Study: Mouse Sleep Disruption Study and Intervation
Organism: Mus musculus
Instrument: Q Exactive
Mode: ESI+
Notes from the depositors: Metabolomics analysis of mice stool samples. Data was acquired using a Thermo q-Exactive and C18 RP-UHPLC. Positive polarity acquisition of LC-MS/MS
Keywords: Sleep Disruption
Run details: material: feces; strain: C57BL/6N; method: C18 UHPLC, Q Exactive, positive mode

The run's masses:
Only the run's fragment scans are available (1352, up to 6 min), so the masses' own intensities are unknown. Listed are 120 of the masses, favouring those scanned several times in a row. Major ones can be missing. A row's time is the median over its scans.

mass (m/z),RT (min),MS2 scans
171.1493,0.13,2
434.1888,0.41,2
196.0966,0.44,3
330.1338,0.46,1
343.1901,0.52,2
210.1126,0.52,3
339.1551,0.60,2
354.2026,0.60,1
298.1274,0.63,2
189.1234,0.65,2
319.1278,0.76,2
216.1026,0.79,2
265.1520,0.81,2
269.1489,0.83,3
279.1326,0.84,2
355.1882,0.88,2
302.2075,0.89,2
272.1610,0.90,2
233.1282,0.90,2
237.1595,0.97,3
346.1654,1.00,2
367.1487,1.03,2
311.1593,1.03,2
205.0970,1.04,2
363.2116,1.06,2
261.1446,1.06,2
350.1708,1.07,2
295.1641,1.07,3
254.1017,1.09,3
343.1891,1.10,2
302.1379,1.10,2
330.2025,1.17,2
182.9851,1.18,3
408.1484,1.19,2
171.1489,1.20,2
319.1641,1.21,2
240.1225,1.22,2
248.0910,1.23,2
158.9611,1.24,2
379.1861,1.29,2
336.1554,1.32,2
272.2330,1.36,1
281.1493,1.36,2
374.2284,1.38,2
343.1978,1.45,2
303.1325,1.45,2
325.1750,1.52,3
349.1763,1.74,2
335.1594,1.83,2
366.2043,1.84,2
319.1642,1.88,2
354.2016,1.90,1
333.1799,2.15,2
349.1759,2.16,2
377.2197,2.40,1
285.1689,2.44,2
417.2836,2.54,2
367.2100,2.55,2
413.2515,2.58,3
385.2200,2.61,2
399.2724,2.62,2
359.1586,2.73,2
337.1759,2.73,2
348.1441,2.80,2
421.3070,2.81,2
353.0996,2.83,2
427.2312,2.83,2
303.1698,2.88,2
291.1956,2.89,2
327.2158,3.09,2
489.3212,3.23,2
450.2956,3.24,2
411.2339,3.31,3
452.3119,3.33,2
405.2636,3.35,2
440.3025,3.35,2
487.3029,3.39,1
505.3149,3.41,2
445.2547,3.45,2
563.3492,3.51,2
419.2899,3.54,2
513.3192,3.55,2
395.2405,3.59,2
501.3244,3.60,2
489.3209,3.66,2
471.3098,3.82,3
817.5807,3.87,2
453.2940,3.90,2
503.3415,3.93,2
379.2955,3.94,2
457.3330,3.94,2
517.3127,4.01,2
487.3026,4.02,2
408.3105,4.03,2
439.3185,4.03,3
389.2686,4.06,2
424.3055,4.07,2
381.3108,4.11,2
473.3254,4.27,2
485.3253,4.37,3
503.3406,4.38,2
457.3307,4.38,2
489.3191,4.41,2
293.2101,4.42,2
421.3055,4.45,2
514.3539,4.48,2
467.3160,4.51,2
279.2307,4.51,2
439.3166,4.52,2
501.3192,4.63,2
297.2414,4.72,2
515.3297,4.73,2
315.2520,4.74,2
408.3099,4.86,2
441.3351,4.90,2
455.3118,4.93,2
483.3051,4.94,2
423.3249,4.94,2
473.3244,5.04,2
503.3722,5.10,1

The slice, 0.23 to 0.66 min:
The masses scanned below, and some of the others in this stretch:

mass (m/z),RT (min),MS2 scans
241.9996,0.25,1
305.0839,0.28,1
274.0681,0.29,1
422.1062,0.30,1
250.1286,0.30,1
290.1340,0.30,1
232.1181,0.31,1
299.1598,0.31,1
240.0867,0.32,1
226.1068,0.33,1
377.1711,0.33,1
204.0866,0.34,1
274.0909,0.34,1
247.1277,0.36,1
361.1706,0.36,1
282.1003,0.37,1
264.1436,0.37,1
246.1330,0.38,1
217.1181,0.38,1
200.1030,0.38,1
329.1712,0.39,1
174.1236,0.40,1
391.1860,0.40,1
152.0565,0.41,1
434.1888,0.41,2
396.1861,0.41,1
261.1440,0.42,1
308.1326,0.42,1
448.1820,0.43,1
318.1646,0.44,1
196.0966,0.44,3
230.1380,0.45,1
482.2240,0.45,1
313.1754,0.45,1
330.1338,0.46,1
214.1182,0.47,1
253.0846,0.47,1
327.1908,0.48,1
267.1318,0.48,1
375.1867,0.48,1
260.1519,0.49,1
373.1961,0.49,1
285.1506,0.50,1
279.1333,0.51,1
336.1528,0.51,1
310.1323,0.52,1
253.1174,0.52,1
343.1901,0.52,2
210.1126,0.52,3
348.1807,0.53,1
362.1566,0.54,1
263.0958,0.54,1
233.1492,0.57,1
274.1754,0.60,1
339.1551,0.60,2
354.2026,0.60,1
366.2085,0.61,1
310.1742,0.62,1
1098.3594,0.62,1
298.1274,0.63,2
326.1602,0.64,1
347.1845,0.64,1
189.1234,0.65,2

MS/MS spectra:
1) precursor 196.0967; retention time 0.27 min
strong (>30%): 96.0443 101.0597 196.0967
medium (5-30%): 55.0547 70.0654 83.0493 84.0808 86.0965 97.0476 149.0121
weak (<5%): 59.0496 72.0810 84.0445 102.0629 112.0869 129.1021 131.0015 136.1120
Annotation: Composition C10H14NO3+; not identified further.
Candidates for C10H13NO3 [M+H]+, with the chance of each:
5-(4-oxo-1-pyridinyl)pentanoic acid, O=C(O)CCCCn1ccc(=O)cc1 14%
O=C([O-])CCCC[n+]1cccc(O)c1 (in silico) 3%
none of these 83%

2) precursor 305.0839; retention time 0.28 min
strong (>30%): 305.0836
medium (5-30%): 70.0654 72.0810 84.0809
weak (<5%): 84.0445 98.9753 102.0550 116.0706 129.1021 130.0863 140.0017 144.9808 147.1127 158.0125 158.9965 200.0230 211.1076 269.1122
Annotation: Fragments with one fitting formula: 116.0706 C5H10NO2+, 102.0550 C4H8NO2+, 84.0809 C5H10N+, 72.0810 C4H10N+, 70.0654 C4H8N+. Possible markers: 84.0809 (lysine or pipecolate immonium), 70.0654 (proline immonium).

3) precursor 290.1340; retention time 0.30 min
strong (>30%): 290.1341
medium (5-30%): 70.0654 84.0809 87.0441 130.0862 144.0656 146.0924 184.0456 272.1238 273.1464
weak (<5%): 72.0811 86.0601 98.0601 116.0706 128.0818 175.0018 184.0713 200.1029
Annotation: Precursor loses H2O to 272.1238, C6H10O5 to 128.0818. Ion formula probably C11H20N3O6+. A better scan would help confirm this.

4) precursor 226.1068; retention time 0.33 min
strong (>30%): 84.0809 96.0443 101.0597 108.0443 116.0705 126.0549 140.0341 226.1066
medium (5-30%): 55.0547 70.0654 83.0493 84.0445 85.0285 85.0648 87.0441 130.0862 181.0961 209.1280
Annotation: Ion C11H16NO4+, likely [M+H]+ of C11H15NO4; structure open.

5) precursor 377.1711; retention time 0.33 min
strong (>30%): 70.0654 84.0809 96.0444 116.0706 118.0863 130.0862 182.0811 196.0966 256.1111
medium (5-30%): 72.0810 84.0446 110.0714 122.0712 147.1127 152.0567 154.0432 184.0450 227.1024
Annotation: Fragments with one fitting formula: 118.0863 C5H12NO2+, 116.0706 C5H10NO2+, 84.0809 C5H10N+, 72.0810 C4H10N+, 70.0654 C4H8N+. Possible markers: 84.0809 (lysine or pipecolate immonium), 70.0654 (proline immonium).

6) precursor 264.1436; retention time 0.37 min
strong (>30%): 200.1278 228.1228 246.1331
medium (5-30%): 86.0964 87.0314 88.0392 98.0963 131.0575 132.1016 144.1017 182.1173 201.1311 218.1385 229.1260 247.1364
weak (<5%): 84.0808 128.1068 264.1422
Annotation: Level 3: related to the [M+H]+ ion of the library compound, CC(C)(C)C(N)C(=O)OCC(=O)C(O)C(O)C(O)CO, with -CH2O (-30.0106 Da). Ion C11H22NO6+, neutral C11H21NO6. The formula is firmer than the structure.

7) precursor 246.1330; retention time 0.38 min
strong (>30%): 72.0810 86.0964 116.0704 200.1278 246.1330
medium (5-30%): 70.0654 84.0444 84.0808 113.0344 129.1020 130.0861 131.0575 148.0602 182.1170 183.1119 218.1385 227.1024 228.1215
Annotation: Comes out with scan 6, and the two masses fit one molecule, C11H21NO6, as [M+H]+ there and [M+H-H2O]+ here. That would make the ion C11H20NO5+.

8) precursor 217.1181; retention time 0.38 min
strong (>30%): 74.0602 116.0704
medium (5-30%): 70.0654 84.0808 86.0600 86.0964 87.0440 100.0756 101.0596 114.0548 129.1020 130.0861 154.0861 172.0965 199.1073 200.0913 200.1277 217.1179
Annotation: Ion C9H17N2O4+, likely [M+H]+ of C9H16N2O4; structure open. Class: Carboxylic acids and derivatives.
Candidates for C9H16N2O4 [M+H]+, with the chance of each:
H-thr-pro-oh, CC(O)C(N)C(=O)N1CCCC1C(=O)O 46%
none of these 54%

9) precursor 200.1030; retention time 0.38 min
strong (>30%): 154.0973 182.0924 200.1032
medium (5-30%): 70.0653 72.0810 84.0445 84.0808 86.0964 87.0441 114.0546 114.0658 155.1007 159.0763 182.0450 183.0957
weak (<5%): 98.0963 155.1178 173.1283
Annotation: Composition C8H14N3O3+; not identified further.

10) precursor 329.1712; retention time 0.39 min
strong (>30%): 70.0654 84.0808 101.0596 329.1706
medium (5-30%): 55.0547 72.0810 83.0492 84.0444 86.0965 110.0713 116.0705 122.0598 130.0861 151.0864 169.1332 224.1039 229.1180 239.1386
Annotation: Fragments with one fitting formula: 116.0705 C5H10NO2+, 84.0808 C5H10N+, 72.0810 C4H10N+, 70.0654 C4H8N+, 55.0547 C4H7+. Possible markers: 84.0808 (lysine or pipecolate immonium), 70.0654 (proline immonium).

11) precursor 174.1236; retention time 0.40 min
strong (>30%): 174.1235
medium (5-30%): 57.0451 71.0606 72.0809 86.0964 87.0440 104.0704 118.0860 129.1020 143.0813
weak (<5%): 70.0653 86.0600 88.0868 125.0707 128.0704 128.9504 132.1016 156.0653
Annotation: Precursor loses CH5N to 143.0813, CH3NO to 129.1020. Fragments: 104.0704 C4H10NO2+, 87.0440 C4H7O2+, 86.0964 C5H12N+, 71.0606 C3H7N2+. Ion C7H16N3O2+, likely [M+H]+ of C7H15N3O2; structure open. Class: Carboxylic acids and derivatives.
Candidates for C7H15N3O2 [M+H]+, with the chance of each:
CN=C(N)NC(C(=O)O)C(C)C (in silico) 5%
CN=C(NC)NCCCC(=O)O (in silico) 4%
NIO, CC(=N)NCCCC(N)C(=O)O 4%
none of these 87%

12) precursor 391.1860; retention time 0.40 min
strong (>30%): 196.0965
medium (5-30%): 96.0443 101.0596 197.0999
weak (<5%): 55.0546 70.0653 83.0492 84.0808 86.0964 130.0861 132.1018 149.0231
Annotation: Ion formula probably C20H27N2O6+.

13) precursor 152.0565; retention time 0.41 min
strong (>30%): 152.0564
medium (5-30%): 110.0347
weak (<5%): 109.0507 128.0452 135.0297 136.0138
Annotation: Composition C5H6N5O+; not identified further. Class: Imidazopyrimidines.

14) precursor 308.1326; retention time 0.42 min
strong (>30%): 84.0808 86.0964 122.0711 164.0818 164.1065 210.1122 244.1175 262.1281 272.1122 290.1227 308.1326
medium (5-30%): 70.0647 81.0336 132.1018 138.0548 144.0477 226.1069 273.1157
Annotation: Ion C12H22NO8+, likely [M+H]+ of C12H21NO8; structure open. Class: Carboxylic acids and derivatives.
Candidates for C12H21NO8 [M+H]+, with the chance of each:
CC(C)CC(NC(=O)C1OC(O)C(O)C(O)C1O)C(=O)O (in silico) 14%
CCC(C)C(NC(=O)C1OC(O)C(O)C(O)C1O)C(=O)O (in silico) 3%
none of these 83%

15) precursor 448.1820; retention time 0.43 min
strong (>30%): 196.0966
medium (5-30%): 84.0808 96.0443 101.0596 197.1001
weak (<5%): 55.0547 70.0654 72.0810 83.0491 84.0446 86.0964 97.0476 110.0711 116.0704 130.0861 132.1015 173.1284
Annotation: Fragments with one fitting formula: 84.0808 C5H10N+.

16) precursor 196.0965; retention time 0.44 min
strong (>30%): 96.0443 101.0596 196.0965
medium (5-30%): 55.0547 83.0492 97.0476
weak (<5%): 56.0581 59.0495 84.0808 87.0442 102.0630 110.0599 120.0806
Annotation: Assigned ions: 101.0596 C5H9O2+, 96.0443 C5H6NO+, 83.0492 C5H7O+, 55.0547 C4H7+. Composition C10H14NO3+; not identified further.
Candidates for C10H13NO3 [M+H]+, with the chance of each:
5-(4-oxo-1-pyridinyl)pentanoic acid, O=C(O)CCCCn1ccc(=O)cc1 14%
O=C([O-])CCCC[n+]1cccc(O)c1 (in silico) 3%
none of these 83%

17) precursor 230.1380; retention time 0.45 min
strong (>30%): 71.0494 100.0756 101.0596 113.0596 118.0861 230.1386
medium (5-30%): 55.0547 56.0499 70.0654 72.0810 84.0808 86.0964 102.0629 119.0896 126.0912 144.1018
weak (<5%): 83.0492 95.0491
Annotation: Peaks explained: 118.0861 C5H12NO2+, 101.0596 C5H9O2+, 71.0494 C4H7O+. Ion C11H20NO4+, likely [M+H]+ of C11H19NO4; structure open.
Candidates for C11H19NO4 [M+H]+, with the chance of each:
3-methyl-2-(5-oxohexanoylamino)butanoic acid, CC(=O)CCCC(=O)NC(C(=O)O)C(C)C 26%
CCCC(=O)CC(=O)NC(C(=O)O)C(C)C (in silico) 4%
none of these 70%

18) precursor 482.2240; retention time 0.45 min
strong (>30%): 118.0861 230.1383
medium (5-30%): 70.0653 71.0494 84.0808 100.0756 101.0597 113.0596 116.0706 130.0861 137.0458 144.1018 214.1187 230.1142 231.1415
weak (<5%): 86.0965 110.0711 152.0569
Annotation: Fragments with one fitting formula: 118.0861 C5H12NO2+, 116.0706 C5H10NO2+, 84.0808 C5H10N+, 70.0653 C4H8N+.

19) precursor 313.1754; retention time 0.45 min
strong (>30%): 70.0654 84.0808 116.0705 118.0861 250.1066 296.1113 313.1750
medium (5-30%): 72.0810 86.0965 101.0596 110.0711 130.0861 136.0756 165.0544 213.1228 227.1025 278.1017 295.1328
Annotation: Fragments with one fitting formula: 118.0861 C5H12NO2+, 116.0705 C5H10NO2+, 84.0808 C5H10N+, 72.0810 C4H10N+, 70.0654 C4H8N+. Possible markers: 84.0808 (lysine or pipecolate immonium), 70.0654 (proline immonium).

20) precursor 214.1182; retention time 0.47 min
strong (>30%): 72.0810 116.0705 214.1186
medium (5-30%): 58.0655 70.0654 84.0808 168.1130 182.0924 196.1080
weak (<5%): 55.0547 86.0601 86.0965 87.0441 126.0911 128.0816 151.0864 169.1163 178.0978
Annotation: Ion C9H16N3O3+, likely [M+H]+ of C9H15N3O3; structure open.
Candidates for C9H15N3O3 [M+H]+, with the chance of each:
CC(C)C(NC(=O)C=CC(=N)N)C(=O)O (in silico) 10%
none of these 90%

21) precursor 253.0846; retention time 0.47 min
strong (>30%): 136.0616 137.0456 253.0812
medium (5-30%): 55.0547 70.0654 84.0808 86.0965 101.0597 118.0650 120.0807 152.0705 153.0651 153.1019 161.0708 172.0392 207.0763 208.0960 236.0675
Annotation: Fragments with one fitting formula: 118.0650 C8H8N+, 86.0965 C5H12N+, 84.0808 C5H10N+, 70.0654 C4H8N+, 55.0547 C4H7+. Possible markers: 84.0808 (lysine or pipecolate immonium).

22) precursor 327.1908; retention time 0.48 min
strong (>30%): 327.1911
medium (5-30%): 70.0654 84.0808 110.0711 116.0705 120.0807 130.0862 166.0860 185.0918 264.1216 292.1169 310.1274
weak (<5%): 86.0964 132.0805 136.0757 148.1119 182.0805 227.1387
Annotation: Fragments with one fitting formula: 148.1119 C10H14N+, 132.0805 C9H10N+, 116.0705 C5H10NO2+, 84.0808 C5H10N+, 70.0654 C4H8N+. Possible markers: 84.0808 (lysine or pipecolate immonium), 70.0654 (proline immonium).

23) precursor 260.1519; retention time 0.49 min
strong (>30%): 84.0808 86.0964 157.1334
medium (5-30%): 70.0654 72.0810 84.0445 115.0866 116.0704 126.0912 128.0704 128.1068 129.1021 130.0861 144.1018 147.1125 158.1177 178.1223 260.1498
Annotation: Fragments with one fitting formula: 115.0866 C5H11N2O+, 86.0964 C5H12N+, 84.0808 C5H10N+, 72.0810 C4H10N+, 70.0654 C4H8N+. Possible markers: 86.0964 (leucine or isoleucine immonium), 84.0808 (lysine or pipecolate immonium), 70.0654 (proline immonium).

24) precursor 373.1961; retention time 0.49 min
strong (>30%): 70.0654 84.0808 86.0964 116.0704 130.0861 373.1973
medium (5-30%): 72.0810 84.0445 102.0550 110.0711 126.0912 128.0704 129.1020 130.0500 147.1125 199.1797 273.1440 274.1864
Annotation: Fragments with one fitting formula: 116.0704 C5H10NO2+, 86.0964 C5H12N+, 84.0808 C5H10N+, 72.0810 C4H10N+, 70.0654 C4H8N+. Possible markers: 86.0964 (leucine or isoleucine immonium), 84.0808 (lysine or pipecolate immonium), 70.0654 (proline immonium). Ranked ion formulas (unconfirmed): C17H29N2O7+, score 0.79. The first would be C17H28N2O7 as [M+H]+.

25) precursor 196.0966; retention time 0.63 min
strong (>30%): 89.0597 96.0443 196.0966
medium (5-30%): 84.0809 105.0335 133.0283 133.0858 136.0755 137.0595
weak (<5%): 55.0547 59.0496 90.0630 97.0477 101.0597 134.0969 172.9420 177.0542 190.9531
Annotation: Composition C10H14NO3+; not identified further.

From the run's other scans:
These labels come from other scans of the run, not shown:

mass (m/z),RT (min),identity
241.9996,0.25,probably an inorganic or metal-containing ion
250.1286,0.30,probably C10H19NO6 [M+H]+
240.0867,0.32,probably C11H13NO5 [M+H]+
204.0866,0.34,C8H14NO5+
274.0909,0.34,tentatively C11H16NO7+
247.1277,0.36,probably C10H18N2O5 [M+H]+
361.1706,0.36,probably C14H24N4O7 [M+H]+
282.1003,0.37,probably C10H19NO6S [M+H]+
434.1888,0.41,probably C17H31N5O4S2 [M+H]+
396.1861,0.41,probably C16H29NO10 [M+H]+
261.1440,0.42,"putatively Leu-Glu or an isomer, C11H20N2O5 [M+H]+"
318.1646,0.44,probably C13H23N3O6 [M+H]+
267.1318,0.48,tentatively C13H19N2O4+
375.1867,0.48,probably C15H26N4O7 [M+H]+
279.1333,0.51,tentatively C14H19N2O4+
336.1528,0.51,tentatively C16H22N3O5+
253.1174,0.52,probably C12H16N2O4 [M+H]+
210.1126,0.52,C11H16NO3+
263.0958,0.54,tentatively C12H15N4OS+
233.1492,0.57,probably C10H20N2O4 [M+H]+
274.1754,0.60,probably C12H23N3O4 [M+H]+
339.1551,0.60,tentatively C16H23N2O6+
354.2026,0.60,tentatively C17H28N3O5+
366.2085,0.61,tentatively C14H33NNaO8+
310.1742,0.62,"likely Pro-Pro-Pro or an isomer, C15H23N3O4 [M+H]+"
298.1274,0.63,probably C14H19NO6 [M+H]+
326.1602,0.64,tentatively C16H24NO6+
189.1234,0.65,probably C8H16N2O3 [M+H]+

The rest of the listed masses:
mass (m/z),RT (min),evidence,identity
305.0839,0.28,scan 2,not assigned
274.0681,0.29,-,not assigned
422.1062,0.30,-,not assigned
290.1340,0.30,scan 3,tentatively C11H20N3O6+
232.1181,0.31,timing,probably [M+H-H2O]+ of the molecule that gives 250.1286 (C10H19NO6)
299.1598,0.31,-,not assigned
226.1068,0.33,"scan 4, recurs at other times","probably C11H15NO4 [M+H]+ (perhaps background, or a peak's tail)"
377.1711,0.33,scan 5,not assigned
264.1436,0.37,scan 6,probably C11H21NO6 [M+H]+
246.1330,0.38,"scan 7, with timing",probably [M+H-H2O]+ of the molecule that gives 264.1436 (C11H21NO6)
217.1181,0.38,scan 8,probably C9H16N2O4 [M+H]+
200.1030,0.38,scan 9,C8H14N3O3+
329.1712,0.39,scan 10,not assigned
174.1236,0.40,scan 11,probably C7H15N3O2 [M+H]+
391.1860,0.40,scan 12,tentatively C20H27N2O6+
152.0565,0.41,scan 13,C5H6N5O+
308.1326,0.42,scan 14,probably C12H21NO8 [M+H]+
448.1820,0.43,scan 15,not assigned
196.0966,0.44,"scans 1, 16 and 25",C10H14NO3+
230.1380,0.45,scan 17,probably C11H19NO4 [M+H]+
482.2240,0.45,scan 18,not assigned
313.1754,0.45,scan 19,not assigned
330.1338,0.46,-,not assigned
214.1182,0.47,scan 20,probably C9H15N3O3 [M+H]+
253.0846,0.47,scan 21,not assigned
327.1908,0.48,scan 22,not assigned
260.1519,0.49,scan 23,not assigned
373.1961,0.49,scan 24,not assigned
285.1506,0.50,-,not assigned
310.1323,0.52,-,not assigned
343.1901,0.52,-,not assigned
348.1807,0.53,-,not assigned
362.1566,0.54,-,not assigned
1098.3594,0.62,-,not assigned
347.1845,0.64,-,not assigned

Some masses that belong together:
- At 0.30 min, 2 masses probably come from one molecule, C10H19NO6: 250.1286 [M+H]+ and 232.1181 [M+H-H2O]+.
- At 0.37 min, 2 masses probably come from one molecule, C11H21NO6: 264.1436 [M+H]+ and 246.1330 [M+H-H2O]+.